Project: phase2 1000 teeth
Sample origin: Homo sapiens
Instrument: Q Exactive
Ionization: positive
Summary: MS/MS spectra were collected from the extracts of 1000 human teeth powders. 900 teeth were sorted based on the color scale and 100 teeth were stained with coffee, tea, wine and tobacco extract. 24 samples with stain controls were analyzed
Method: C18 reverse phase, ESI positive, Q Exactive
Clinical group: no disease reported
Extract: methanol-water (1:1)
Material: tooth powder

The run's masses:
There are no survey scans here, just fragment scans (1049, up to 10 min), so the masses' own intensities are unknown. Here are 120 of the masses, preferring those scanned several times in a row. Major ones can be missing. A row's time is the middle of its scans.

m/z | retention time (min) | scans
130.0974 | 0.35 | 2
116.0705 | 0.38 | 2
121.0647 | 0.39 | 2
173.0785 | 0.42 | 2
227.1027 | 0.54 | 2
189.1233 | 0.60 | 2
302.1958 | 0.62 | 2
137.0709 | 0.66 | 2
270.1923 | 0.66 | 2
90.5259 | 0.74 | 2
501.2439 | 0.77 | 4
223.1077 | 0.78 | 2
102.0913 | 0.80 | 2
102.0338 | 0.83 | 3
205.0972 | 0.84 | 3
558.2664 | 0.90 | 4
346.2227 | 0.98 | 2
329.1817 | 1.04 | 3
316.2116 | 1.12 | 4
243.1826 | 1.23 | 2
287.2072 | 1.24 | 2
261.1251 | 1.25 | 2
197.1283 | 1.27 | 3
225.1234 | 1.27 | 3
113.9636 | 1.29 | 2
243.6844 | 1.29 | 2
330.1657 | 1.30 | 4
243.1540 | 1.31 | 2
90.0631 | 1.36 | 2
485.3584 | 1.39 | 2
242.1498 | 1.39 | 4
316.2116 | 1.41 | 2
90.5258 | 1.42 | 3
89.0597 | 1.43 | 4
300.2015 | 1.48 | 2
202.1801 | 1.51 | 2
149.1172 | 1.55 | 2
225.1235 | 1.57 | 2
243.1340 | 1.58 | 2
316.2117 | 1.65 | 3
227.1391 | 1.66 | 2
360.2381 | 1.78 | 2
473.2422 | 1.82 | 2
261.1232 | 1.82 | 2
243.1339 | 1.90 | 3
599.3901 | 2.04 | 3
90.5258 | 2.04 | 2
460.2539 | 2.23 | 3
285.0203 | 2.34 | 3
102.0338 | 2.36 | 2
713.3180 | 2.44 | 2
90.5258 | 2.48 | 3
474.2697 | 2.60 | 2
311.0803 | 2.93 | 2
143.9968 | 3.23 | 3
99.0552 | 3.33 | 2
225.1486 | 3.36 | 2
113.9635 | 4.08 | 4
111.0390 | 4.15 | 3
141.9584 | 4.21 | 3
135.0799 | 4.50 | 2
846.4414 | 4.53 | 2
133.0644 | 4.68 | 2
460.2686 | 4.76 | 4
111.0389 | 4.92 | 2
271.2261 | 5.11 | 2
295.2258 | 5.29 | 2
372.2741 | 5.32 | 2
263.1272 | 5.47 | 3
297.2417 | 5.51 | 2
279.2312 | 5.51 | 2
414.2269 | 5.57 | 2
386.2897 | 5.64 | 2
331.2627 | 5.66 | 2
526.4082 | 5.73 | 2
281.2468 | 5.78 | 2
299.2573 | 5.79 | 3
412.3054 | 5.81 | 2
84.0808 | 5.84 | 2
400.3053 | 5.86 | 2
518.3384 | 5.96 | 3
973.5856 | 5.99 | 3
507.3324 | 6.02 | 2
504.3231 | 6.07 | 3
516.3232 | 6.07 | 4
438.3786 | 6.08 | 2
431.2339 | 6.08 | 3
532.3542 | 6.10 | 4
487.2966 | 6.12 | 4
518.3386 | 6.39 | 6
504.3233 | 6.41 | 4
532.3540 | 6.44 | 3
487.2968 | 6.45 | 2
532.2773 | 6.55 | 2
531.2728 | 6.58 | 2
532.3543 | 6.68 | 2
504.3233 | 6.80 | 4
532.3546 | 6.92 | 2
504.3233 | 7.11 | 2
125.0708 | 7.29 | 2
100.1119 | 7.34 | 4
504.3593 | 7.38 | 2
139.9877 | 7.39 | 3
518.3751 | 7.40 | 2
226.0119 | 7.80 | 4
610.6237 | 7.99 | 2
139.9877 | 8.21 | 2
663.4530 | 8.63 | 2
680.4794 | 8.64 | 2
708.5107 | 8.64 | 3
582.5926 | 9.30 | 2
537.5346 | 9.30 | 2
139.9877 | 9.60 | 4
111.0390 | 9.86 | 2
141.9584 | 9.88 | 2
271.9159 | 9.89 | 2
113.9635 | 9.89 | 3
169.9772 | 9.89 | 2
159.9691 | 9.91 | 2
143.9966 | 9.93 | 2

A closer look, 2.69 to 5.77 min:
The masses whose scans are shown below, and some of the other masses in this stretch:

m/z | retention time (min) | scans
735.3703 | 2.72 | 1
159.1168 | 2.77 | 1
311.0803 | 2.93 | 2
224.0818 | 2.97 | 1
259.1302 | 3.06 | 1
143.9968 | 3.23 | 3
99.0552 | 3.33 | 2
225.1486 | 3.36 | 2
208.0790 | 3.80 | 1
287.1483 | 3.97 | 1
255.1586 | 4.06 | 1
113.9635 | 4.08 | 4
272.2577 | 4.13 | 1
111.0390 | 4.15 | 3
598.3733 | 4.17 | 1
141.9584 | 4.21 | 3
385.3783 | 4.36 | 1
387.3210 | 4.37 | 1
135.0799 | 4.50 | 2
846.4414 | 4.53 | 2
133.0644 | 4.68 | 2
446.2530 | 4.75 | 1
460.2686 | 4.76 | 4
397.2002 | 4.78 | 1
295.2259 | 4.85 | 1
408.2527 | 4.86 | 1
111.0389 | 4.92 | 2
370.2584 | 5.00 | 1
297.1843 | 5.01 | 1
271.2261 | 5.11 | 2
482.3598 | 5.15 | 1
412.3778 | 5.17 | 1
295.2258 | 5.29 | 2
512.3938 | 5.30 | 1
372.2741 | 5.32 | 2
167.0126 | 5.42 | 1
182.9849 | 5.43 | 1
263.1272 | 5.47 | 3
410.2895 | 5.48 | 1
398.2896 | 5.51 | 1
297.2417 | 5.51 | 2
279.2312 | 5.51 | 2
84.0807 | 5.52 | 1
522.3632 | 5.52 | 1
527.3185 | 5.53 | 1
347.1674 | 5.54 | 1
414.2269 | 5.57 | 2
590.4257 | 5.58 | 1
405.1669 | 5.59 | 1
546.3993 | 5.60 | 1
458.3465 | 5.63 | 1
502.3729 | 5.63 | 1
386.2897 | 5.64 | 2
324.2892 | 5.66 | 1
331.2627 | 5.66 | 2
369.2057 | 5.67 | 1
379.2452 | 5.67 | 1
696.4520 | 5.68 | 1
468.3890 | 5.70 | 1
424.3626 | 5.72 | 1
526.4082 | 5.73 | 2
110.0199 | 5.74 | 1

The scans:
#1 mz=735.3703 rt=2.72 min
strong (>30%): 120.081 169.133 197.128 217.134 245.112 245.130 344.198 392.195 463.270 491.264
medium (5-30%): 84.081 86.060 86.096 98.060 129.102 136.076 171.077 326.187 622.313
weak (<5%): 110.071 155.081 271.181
Likely formula C38H50N6O9 ([M+H]+, ion C38H51N6O9+). Likely class: Carboxylic acids and derivatives.
Annotated peaks: 622.313 = C34H44N3O8+; 344.198 = C19H26N3O3+; 326.187 = C19H24N3O2+; 271.181 = C17H23N2O+; 245.112 = C10H17N2O5+; 217.134 = C13H17N2O+; 197.128 = C10H17N2O2+; 171.077 = C7H11N2O3+; 169.133 = C9H17N2O+; 155.081 = C7H11N2O2+; 136.076 = C8H10NO+; 129.102 = C6H13N2O+; 120.081 = C8H10N+; 110.071 = C5H8N3+; 98.060 = C5H8NO+; 86.096 = C5H12N+; 86.060 = C4H8NO+; 84.081 = C5H10N+
Candidates for C38H50N6O9 [M+H]+, with the chance of each: CC(C)C(N)C(=O)N1CCCC1C(=O)NC(Cc1ccccc1)C(=O)NC(Cc1ccccc1)C(=O)N1CCCC1C(=O)NC(CCC(=O)O)C(=O)O (in silico) 0.18; other 0.82

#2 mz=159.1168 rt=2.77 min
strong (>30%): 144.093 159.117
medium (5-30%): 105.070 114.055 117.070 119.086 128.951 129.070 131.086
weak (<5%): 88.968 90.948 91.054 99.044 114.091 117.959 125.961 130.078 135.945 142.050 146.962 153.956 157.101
The ion is C12H15+.
Annotated peaks: 159.117 = precursor; 144.093 = C11H12+•; 131.086 = C10H11+ (loss of C2H4); 130.078 = C10H10+•; 129.070 = C10H9+ (loss of C2H6); 119.086 = C9H11+ (loss of C3H4); 117.070 = C9H9+ (loss of C3H6); 105.070 = C8H9+ (loss of C4H6); 91.054 = C7H7+ (loss of C5H8)
Candidates for C12H16O [M+H-H2O]+, with the chance of each: 4,6-dimethyl-1,2,3,4-tetrahydronaphthalen-1-ol, Cc1ccc2c(c1)C(C)CCC2O 0.09; 1,6-dimethyl-3,4-dihydro-2H-naphthalen-1-ol, Cc1ccc2c(c1)CCCC2(C)O 0.09; 4,5-dimethyl-1,2,3,4-tetrahydronaphthalen-1-ol, Cc1cccc2c1C(C)CCC2O 0.05; 2,2,5-trimethyl-1,3-dihydroinden-1-ol, Cc1ccc2c(c1)CC(C)(C)C2O 0.03; other 0.74

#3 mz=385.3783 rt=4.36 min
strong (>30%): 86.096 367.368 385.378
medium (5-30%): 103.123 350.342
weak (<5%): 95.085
Likely formula C23H48N2O2 ([M+H]+, ion C23H49N2O2+). Likely class: Fatty Acyls.
Annotated peaks: 385.378 = precursor; 367.368 = C23H47N2O+ (loss of H2O); 350.342 = C23H44NO+ (loss of H2O + NH3); 103.123 = C5H15N2+; 86.096 = C5H12N+
Candidates for C23H48N2O2 [M+H]+, with the chance of each: CCCCCCC(O)CCCCCCCCCCC(=O)NCCCCCN (in silico) 0.06; CCCCCCCCC(O)CCCCCCCCC(=O)NCCCCCN (in silico) 0.03; CCCCCCCCCCCC(O)CCCCCC(=O)NCCCCCN (in silico) 0.03; CCCCCCCCCC(O)CCCCCCCC(=O)NCCCCCN (in silico) 0.03; other 0.85

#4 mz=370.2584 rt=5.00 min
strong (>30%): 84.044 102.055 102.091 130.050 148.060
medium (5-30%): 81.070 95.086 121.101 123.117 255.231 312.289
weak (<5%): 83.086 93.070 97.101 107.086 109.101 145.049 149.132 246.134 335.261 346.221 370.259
Likely formula C20H35NO5 ([M+H]+, ion C20H36NO5+). Likely class: Carboxylic acids and derivatives.
Annotated peaks: 370.259 = precursor; 255.231 = C16H31O2+; 148.060 = C5H10NO4+; 130.050 = C5H8NO3+; 123.117 = C9H15+; 121.101 = C9H13+; 102.091 = C5H12NO+; 102.055 = C4H8NO2+; 95.086 = C7H11+; 84.044 = C4H6NO+; 83.086 = C6H11+; 81.070 = C6H9+

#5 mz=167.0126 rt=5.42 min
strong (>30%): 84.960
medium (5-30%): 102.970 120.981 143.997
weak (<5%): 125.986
Reads as inorganic or metal-containing ion.

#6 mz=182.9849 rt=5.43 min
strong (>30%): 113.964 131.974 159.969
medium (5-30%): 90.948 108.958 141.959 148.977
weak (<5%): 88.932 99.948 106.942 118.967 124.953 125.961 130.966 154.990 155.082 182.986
Probably not a sample metabolite as such: iron adduct ion, FeC5H7N2O2+.

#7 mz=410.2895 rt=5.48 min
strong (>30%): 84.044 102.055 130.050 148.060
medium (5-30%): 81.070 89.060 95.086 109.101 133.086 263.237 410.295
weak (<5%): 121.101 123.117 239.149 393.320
Likely formula C23H39NO5 ([M+H]+, ion C23H40NO5+). Likely class: Carboxylic acids and derivatives.
Annotated peaks: 410.295 = precursor; 263.237 = C18H31O+; 148.060 = C5H10NO4+; 130.050 = C5H8NO3+; 109.101 = C8H13+; 102.055 = C4H8NO2+; 95.086 = C7H11+; 84.044 = C4H6NO+; 81.070 = C6H9+

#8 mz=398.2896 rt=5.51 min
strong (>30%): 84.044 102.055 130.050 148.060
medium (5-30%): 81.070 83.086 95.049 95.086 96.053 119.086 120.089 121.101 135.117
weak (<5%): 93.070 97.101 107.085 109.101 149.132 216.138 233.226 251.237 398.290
Tentatively the lipid FA 17:1 amide of glutamic acid (C22H39NO5, [M+H]+).
Annotated peaks: 398.290 = precursor; 148.060 = C5H10NO4+; 135.117 = C10H15+; 130.050 = C5H8NO3+; 121.101 = C9H13+; 119.086 = C9H11+; 109.101 = C8H13+; 102.055 = C4H8NO2+; 95.086 = C7H11+; 95.049 = C6H7O+; 84.044 = C4H6NO+; 83.086 = C6H11+; 81.070 = C6H9+

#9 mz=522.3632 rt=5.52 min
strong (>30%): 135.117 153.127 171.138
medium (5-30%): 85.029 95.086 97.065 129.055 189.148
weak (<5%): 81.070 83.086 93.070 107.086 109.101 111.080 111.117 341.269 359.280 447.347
Likely Rha-C10-C10, CCCCCCCC(CC(=O)O)OC(=O)CC(CCCCCCC)OC1OC(C)C(O)C(O)C1O or a close isomer (C26H48O9, [M+NH4]+). Likely class: Fatty Acyls.
Annotated peaks: 341.269 = C20H37O4+; 189.148 = C10H21O3+; 171.138 = C10H19O2+; 153.127 = C10H17O+; 135.117 = C10H15+; 129.055 = C6H9O3+; 107.086 = C8H11+; 97.065 = C6H9O+; 95.086 = C7H11+; 93.070 = C7H9+; 85.029 = C4H5O2+; 81.070 = C6H9+

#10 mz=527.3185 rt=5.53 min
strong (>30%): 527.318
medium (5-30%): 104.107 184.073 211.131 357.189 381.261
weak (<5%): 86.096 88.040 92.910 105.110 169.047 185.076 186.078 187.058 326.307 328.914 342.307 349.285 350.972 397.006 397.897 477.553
Appears at about the same time as scan 9, and together they fit one molecule, C26H48O9, as [M+NH4]+ there and [M+Na]+ here. Going by this scan only: Neutral losses: C6H10O4 to 381.261. Low-mass fragments fit 104.107 C5H14NO+, 88.040 C3H6NO2+, 86.096 C5H12N+. Formula: undetermined. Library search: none.

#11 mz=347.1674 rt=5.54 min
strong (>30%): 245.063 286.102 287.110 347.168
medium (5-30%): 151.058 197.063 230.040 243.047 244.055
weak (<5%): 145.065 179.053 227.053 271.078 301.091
Tentative formulas, best first: C20H27O3S+ 0.43. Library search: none.

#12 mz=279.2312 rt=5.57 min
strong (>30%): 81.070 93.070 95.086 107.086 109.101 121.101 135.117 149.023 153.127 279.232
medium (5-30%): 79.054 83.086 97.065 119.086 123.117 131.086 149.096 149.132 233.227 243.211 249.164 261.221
The ion is C18H31O2+. Likely class: Fatty Acyls.
Annotated peaks: 279.232 = precursor; 261.221 = C18H29O+ (loss of H2O); 243.211 = C18H27+ (loss of 2 H2O); 233.227 = C17H29+ (loss of CH2O2); 153.127 = C10H17O+; 149.132 = C11H17+; 149.096 = C10H13O+; 135.117 = C10H15+; 131.086 = C10H11+; 123.117 = C9H15+; 121.101 = C9H13+; 119.086 = C9H11+; 109.101 = C8H13+; 107.086 = C8H11+; 97.065 = C6H9O+; 95.086 = C7H11+; 93.070 = C7H9+; 83.086 = C6H11+; 81.070 = C6H9+; 79.054 = C6H7+

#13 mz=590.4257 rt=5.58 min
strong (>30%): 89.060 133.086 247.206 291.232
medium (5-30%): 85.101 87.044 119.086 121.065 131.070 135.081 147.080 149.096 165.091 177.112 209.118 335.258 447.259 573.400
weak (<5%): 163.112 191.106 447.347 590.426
Tentatively CCCCCCCCCc1ccc(OCCOCCOCCOCCOCCOCCOCCOCCO)cc1 or a related isomer (C31H56O9, [M+NH4]+). Likely class: Phenol ethers.
Annotated peaks: 590.426 = precursor; 573.400 = C31H57O9+ (loss of NH3); 447.347 = C28H47O4+; 447.259 = C22H39O9+; 291.232 = C19H31O2+; 247.206 = C17H27O+; 209.118 = C12H17O3+; 191.106 = C12H15O2+; 165.091 = C10H13O2+; 163.112 = C11H15O+; 149.096 = C10H13O+; 147.080 = C10H11O+; 135.081 = C9H11O+; 131.070 = C6H11O3+; 121.065 = C8H9O+; 119.086 = C9H11+; 87.044 = C4H7O2+; 85.101 = C6H13+
Candidates for C31H56O9 [M+NH4]+, with the chance of each: CCCCCCCCCc1ccc(OCCOCCOCCOCCOCCOCCOCCOCCO)cc1 0.30; CCCCCCC(C)(C)c1ccc(OCCOCCOCCOCCOCCOCCOCCOCCO)cc1 0.20; other 0.50

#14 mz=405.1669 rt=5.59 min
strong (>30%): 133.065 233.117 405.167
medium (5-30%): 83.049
Ion formula probably C23H26NaO5+. A better scan would help confirm this.
Annotated peaks: 405.167 = precursor; 233.117 = C14H17O3+; 133.065 = C9H9O+; 83.049 = C5H7O+
Candidates for C23H26O5 [M+Na]+, with the chance of each: COc1ccc(C2CC(=O)c3c(OC)cc(OC)c(CC=C(C)C)c3O2)cc1 0.13; other 0.87

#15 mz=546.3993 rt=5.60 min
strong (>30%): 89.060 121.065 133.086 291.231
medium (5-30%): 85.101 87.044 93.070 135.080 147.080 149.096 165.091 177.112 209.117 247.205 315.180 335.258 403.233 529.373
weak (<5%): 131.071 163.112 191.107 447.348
Tentatively CCCCCCCCCc1ccc(OCCOCCOCCOCCOCCOCCOCCO)cc1 or a related isomer (C29H52O8, [M+NH4]+). Likely class: Benzene and substituted derivatives.
Annotated peaks: 529.373 = C29H53O8+ (loss of NH3); 403.233 = C20H35O8+; 315.180 = C16H27O6+; 291.231 = C19H31O2+; 247.205 = C17H27O+; 209.117 = C12H17O3+; 165.091 = C10H13O2+; 163.112 = C11H15O+; 149.096 = C10H13O+; 147.080 = C10H11O+; 135.080 = C9H11O+; 121.065 = C8H9O+; 93.070 = C7H9+; 87.044 = C4H7O2+; 85.101 = C6H13+
Candidates for C29H52O8 [M+NH4]+, with the chance of each: CCCCCCCCCc1ccc(OCCOCCOCCOCCOCCOCCOCCO)cc1 0.22; CCCCCCC(C)(C)c1ccc(OCCOCCOCCOCCOCCOCCOCCO)cc1 0.18; other 0.60

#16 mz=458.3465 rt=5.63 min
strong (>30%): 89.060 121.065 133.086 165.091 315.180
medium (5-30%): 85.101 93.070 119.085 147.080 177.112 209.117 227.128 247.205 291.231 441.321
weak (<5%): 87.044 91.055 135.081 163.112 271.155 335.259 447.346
Likely formula C25H44O6 ([M+NH4]+, ion C25H48NO6+). Likely class: Benzene and substituted derivatives.
Annotated peaks: 441.321 = C25H45O6+ (loss of NH3); 315.180 = C16H27O6+; 247.205 = C17H27O+; 227.128 = C12H19O4+; 209.117 = C12H17O3+; 165.091 = C10H13O2+; 147.080 = C10H11O+; 121.065 = C8H9O+; 119.085 = C9H11+; 93.070 = C7H9+; 87.044 = C4H7O2+; 85.101 = C6H13+
Candidates for C25H44O6 [M+NH4]+, with the chance of each: CCCCCCC(C)(C)c1ccc(OCCOCCOCCOCCOCCO)cc1 0.28; CCCCCCCCCc1ccc(OCCOCCOCCOCCOCCO)cc1 0.14; other 0.58

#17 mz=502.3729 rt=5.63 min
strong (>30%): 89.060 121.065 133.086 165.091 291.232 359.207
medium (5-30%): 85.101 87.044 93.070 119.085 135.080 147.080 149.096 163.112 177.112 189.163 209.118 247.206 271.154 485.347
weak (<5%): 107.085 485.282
Likely formula C27H48O7 ([M+NH4]+, ion C27H52NO7+). Likely class: Benzene and substituted derivatives.
Annotated peaks: 485.347 = C27H49O7+ (loss of NH3); 359.207 = C18H31O7+; 271.154 = C14H23O5+; 247.206 = C17H27O+; 209.118 = C12H17O3+; 189.163 = C14H21+; 165.091 = C10H13O2+; 163.112 = C11H15O+; 149.096 = C10H13O+; 147.080 = C10H11O+; 135.080 = C9H11O+; 121.065 = C8H9O+; 119.085 = C9H11+; 107.085 = C8H11+; 93.070 = C7H9+; 87.044 = C4H7O2+; 85.101 = C6H13+
Candidates for C27H48O7 [M+NH4]+, with the chance of each: CCCCCCC(C)(C)c1ccc(OCCOCCOCCOCCOCCOCCO)cc1 0.21; CCCCCCCCCc1ccc(OCCOCCOCCOCCOCCOCCO)cc1 0.14; other 0.65

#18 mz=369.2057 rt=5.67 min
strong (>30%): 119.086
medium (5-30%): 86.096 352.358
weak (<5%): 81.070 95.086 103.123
Low-mass fragments fit 119.086 C9H11+, 86.096 C5H12N+. Formula: undetermined. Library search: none.

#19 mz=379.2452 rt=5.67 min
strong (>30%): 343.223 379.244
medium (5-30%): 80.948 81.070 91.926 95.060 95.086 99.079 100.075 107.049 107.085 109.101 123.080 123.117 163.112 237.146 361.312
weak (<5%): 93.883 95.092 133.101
Ion formula probably C20H36NaO5+. Another ion of the same compound would help confirm this.
Annotated peaks: 379.244 = precursor; 237.146 = C12H22NaO3+; 163.112 = C11H15O+; 133.101 = C10H13+; 123.117 = C9H15+; 123.080 = C8H11O+; 109.101 = C8H13+; 107.085 = C8H11+; 107.049 = C7H7O+; 99.079 = C6H11O+; 95.086 = C7H11+; 81.070 = C6H9+

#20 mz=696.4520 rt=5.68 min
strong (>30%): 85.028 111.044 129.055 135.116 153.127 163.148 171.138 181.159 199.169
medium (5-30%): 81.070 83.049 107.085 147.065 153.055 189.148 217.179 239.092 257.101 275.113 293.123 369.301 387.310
Tentatively CCCCCCCCCC(CC(=O)OC(CCCCCCC)CC(=O)O)OC1OC(C)C(O)C(O)C1OC1OC(C)C(O)C(O)C1O or a related isomer (C34H62O13, [M+NH4]+). Likely class: Fatty Acyls.
Annotated peaks: 387.310 = C22H43O5+; 369.301 = C22H41O4+; 293.123 = C12H21O8+; 275.113 = C12H19O7+; 257.101 = C12H17O6+; 239.092 = C12H15O5+; 217.179 = C12H25O3+; 199.169 = C12H23O2+; 189.148 = C10H21O3+; 181.159 = C12H21O+; 171.138 = C10H19O2+; 163.148 = C12H19+; 153.127 = C10H17O+; 153.055 = C8H9O3+; 147.065 = C6H11O4+; 135.116 = C10H15+; 129.055 = C6H9O3+; 111.044 = C6H7O2+; 107.085 = C8H11+; 85.028 = C4H5O2+; 83.049 = C5H7O+; 81.070 = C6H9+
Candidates for C34H62O13 [M+NH4]+, with the chance of each: CCCCCCCCCC(CC(=O)OC(CCCCCCC)CC(=O)O)OC1OC(C)C(O)C(O)C1OC1OC(C)C(O)C(O)C1O 0.07; CCCCCCCCCC(CC(=O)O)OC(=O)CC(CCCCCCC)OC1OC(C)C(O)C(O)C1OC1OC(C)C(O)C(O)C1O 0.05; other 0.88

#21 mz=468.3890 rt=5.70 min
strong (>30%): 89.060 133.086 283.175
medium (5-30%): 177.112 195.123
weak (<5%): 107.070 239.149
Likely formula C24H50O7 ([M+NH4]+, ion C24H54NO7+). Likely class: Organooxygen compounds.
Annotated peaks: 283.175 = C12H27O7+; 195.123 = C8H19O5+
Candidates for C24H50O7 [M+NH4]+, with the chance of each: Hexaethylene glycol monododecyl ether, CCCCCCCCCCCCOCCOCCOCCOCCOCCOCCO 0.38; CCCCCCCCCCC(C)OCCOCCOCCOCCOCCOCCO (in silico) 0.05; other 0.57

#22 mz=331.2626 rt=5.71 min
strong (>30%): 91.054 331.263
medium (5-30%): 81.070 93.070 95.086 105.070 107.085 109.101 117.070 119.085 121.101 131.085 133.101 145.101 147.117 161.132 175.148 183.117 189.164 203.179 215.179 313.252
Likely formula C22H34O2 ([M+H]+, ion C22H35O2+). Likely class: Fatty Acyls.
Annotated peaks: 331.263 = precursor; 313.252 = C22H33O+ (loss of H2O); 215.179 = C16H23+; 203.179 = C15H23+; 189.164 = C14H21+; 175.148 = C13H19+; 161.132 = C12H17+; 147.117 = C11H15+; 145.101 = C11H13+; 133.101 = C10H13+; 131.085 = C10H11+; 121.101 = C9H13+; 119.085 = C9H11+; 117.070 = C9H9+; 109.101 = C8H13+; 107.085 = C8H11+; 105.070 = C8H9+; 95.086 = C7H11+; 93.070 = C7H9+; 91.054 = C7H7+; 81.070 = C6H9+

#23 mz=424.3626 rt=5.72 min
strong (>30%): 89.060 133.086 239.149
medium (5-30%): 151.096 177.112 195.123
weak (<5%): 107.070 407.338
Likely Laureth-5, CCCCCCCCCCCCOCCOCCOCCOCCOCCO or a close isomer (C22H46O6, [M+NH4]+). Likely class: Organooxygen compounds.
Annotated peaks: 239.149 = C10H23O6+; 195.123 = C8H19O5+; 151.096 = C6H15O4+
Candidates for C22H46O6 [M+NH4]+, with the chance of each: Laureth-5, CCCCCCCCCCCCOCCOCCOCCOCCOCCO 0.49; CCCCCCCCCCC(C)OCCOCCOCCOCCOCCO 0.17; CCCCCCCCCC(CC)OCCOCCOCCOCCOCCO 0.09; CCCCCCCC(CCCC)OCCOCCOCCOCCOCCO 0.04; other 0.21

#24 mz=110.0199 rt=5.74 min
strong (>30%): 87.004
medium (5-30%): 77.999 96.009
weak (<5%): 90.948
Reads as inorganic or metal-containing ion. A better scan would help confirm this.

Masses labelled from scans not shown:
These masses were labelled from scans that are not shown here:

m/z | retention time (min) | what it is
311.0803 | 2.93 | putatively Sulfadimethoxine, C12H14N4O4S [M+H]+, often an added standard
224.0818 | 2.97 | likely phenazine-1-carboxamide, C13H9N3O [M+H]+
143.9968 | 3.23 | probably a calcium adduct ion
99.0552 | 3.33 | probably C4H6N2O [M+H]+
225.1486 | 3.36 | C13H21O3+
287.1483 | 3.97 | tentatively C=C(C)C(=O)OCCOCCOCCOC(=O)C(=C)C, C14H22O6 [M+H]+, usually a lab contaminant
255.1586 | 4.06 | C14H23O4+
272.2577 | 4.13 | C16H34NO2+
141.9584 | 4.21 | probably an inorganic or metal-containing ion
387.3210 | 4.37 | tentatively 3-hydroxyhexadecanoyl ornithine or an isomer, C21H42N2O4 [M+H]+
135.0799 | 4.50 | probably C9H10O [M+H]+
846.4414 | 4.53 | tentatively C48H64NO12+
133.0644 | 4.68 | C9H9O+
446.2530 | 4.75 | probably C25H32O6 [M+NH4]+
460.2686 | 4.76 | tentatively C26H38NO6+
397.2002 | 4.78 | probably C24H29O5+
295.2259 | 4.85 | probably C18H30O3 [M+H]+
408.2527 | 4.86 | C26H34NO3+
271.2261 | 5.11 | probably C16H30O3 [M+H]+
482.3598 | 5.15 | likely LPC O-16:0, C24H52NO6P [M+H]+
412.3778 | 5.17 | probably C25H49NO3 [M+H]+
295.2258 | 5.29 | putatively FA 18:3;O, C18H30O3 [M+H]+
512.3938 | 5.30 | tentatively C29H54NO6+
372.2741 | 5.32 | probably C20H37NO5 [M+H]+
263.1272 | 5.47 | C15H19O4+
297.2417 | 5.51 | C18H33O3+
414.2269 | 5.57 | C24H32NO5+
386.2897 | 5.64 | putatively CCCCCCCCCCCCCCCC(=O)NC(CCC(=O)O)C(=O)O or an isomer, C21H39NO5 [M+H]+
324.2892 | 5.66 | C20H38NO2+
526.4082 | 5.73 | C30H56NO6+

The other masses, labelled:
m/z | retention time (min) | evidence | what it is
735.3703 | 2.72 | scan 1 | probably C38H50N6O9 [M+H]+
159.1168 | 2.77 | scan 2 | C12H15+
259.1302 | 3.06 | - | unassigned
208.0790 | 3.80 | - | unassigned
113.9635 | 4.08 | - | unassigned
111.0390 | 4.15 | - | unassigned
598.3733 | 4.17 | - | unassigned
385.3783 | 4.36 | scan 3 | probably C23H48N2O2 [M+H]+
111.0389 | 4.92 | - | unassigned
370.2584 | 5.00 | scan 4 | probably C20H35NO5 [M+H]+
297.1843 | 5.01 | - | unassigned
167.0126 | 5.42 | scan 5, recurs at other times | probably an inorganic or metal-containing ion (perhaps background, or a peak's tail)
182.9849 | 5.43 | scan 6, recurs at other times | probably an iron adduct ion (perhaps background, or a peak's tail)
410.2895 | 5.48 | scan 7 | probably C23H39NO5 [M+H]+
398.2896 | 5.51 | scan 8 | tentatively FA 17:1 amide of glutamic acid, C22H39NO5 [M+H]+
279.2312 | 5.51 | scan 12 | C18H31O2+
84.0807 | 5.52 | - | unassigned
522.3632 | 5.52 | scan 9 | likely Rha-C10-C10 or an isomer, C26H48O9 [M+NH4]+
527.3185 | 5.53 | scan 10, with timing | probably [M+Na]+ of the molecule that gives 522.3632 (likely Rha-C10-C10 or an isomer)
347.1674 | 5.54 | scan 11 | unassigned
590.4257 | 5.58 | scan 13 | tentatively CCCCCCCCCc1ccc(OCCOCCOCCOCCOCCOCCOCCOCCO)cc1 or an isomer, C31H56O9 [M+NH4]+, usually a lab contaminant
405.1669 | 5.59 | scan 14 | tentatively C23H26NaO5+
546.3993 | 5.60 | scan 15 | tentatively CCCCCCCCCc1ccc(OCCOCCOCCOCCOCCOCCOCCO)cc1 or an isomer, C29H52O8 [M+NH4]+, usually a lab contaminant
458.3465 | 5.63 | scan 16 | probably C25H44O6 [M+NH4]+, in a PEG-type series, so probably a contaminant
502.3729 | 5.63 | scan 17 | probably C27H48O7 [M+NH4]+, in a PEG-type series, so probably a contaminant
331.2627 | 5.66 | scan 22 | probably C22H34O2 [M+H]+
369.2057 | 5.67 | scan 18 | unassigned
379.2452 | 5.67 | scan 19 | tentatively C20H36NaO5+
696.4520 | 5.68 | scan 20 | tentatively CCCCCCCCCC(CC(=O)OC(CCCCCCC)CC(=O)O)OC1OC(C)C(O)C(O)C1OC1OC(C)C(O)C(O)C1O or an isomer, C34H62O13 [M+NH4]+
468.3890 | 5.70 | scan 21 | probably C24H50O7 [M+NH4]+, in a PEG-type series, so probably a contaminant
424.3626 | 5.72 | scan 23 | likely Laureth-5 or an isomer, C22H46O6 [M+NH4]+, usually a lab contaminant
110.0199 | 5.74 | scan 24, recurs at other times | probably an inorganic or metal-containing ion (perhaps background, or a peak's tail)

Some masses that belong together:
- At 5.52 min, 2 masses probably come from one molecule, likely Rha-C10-C10 or an isomer (C26H48O9): 522.3632 [M+NH4]+ and 527.3185 [M+Na]+.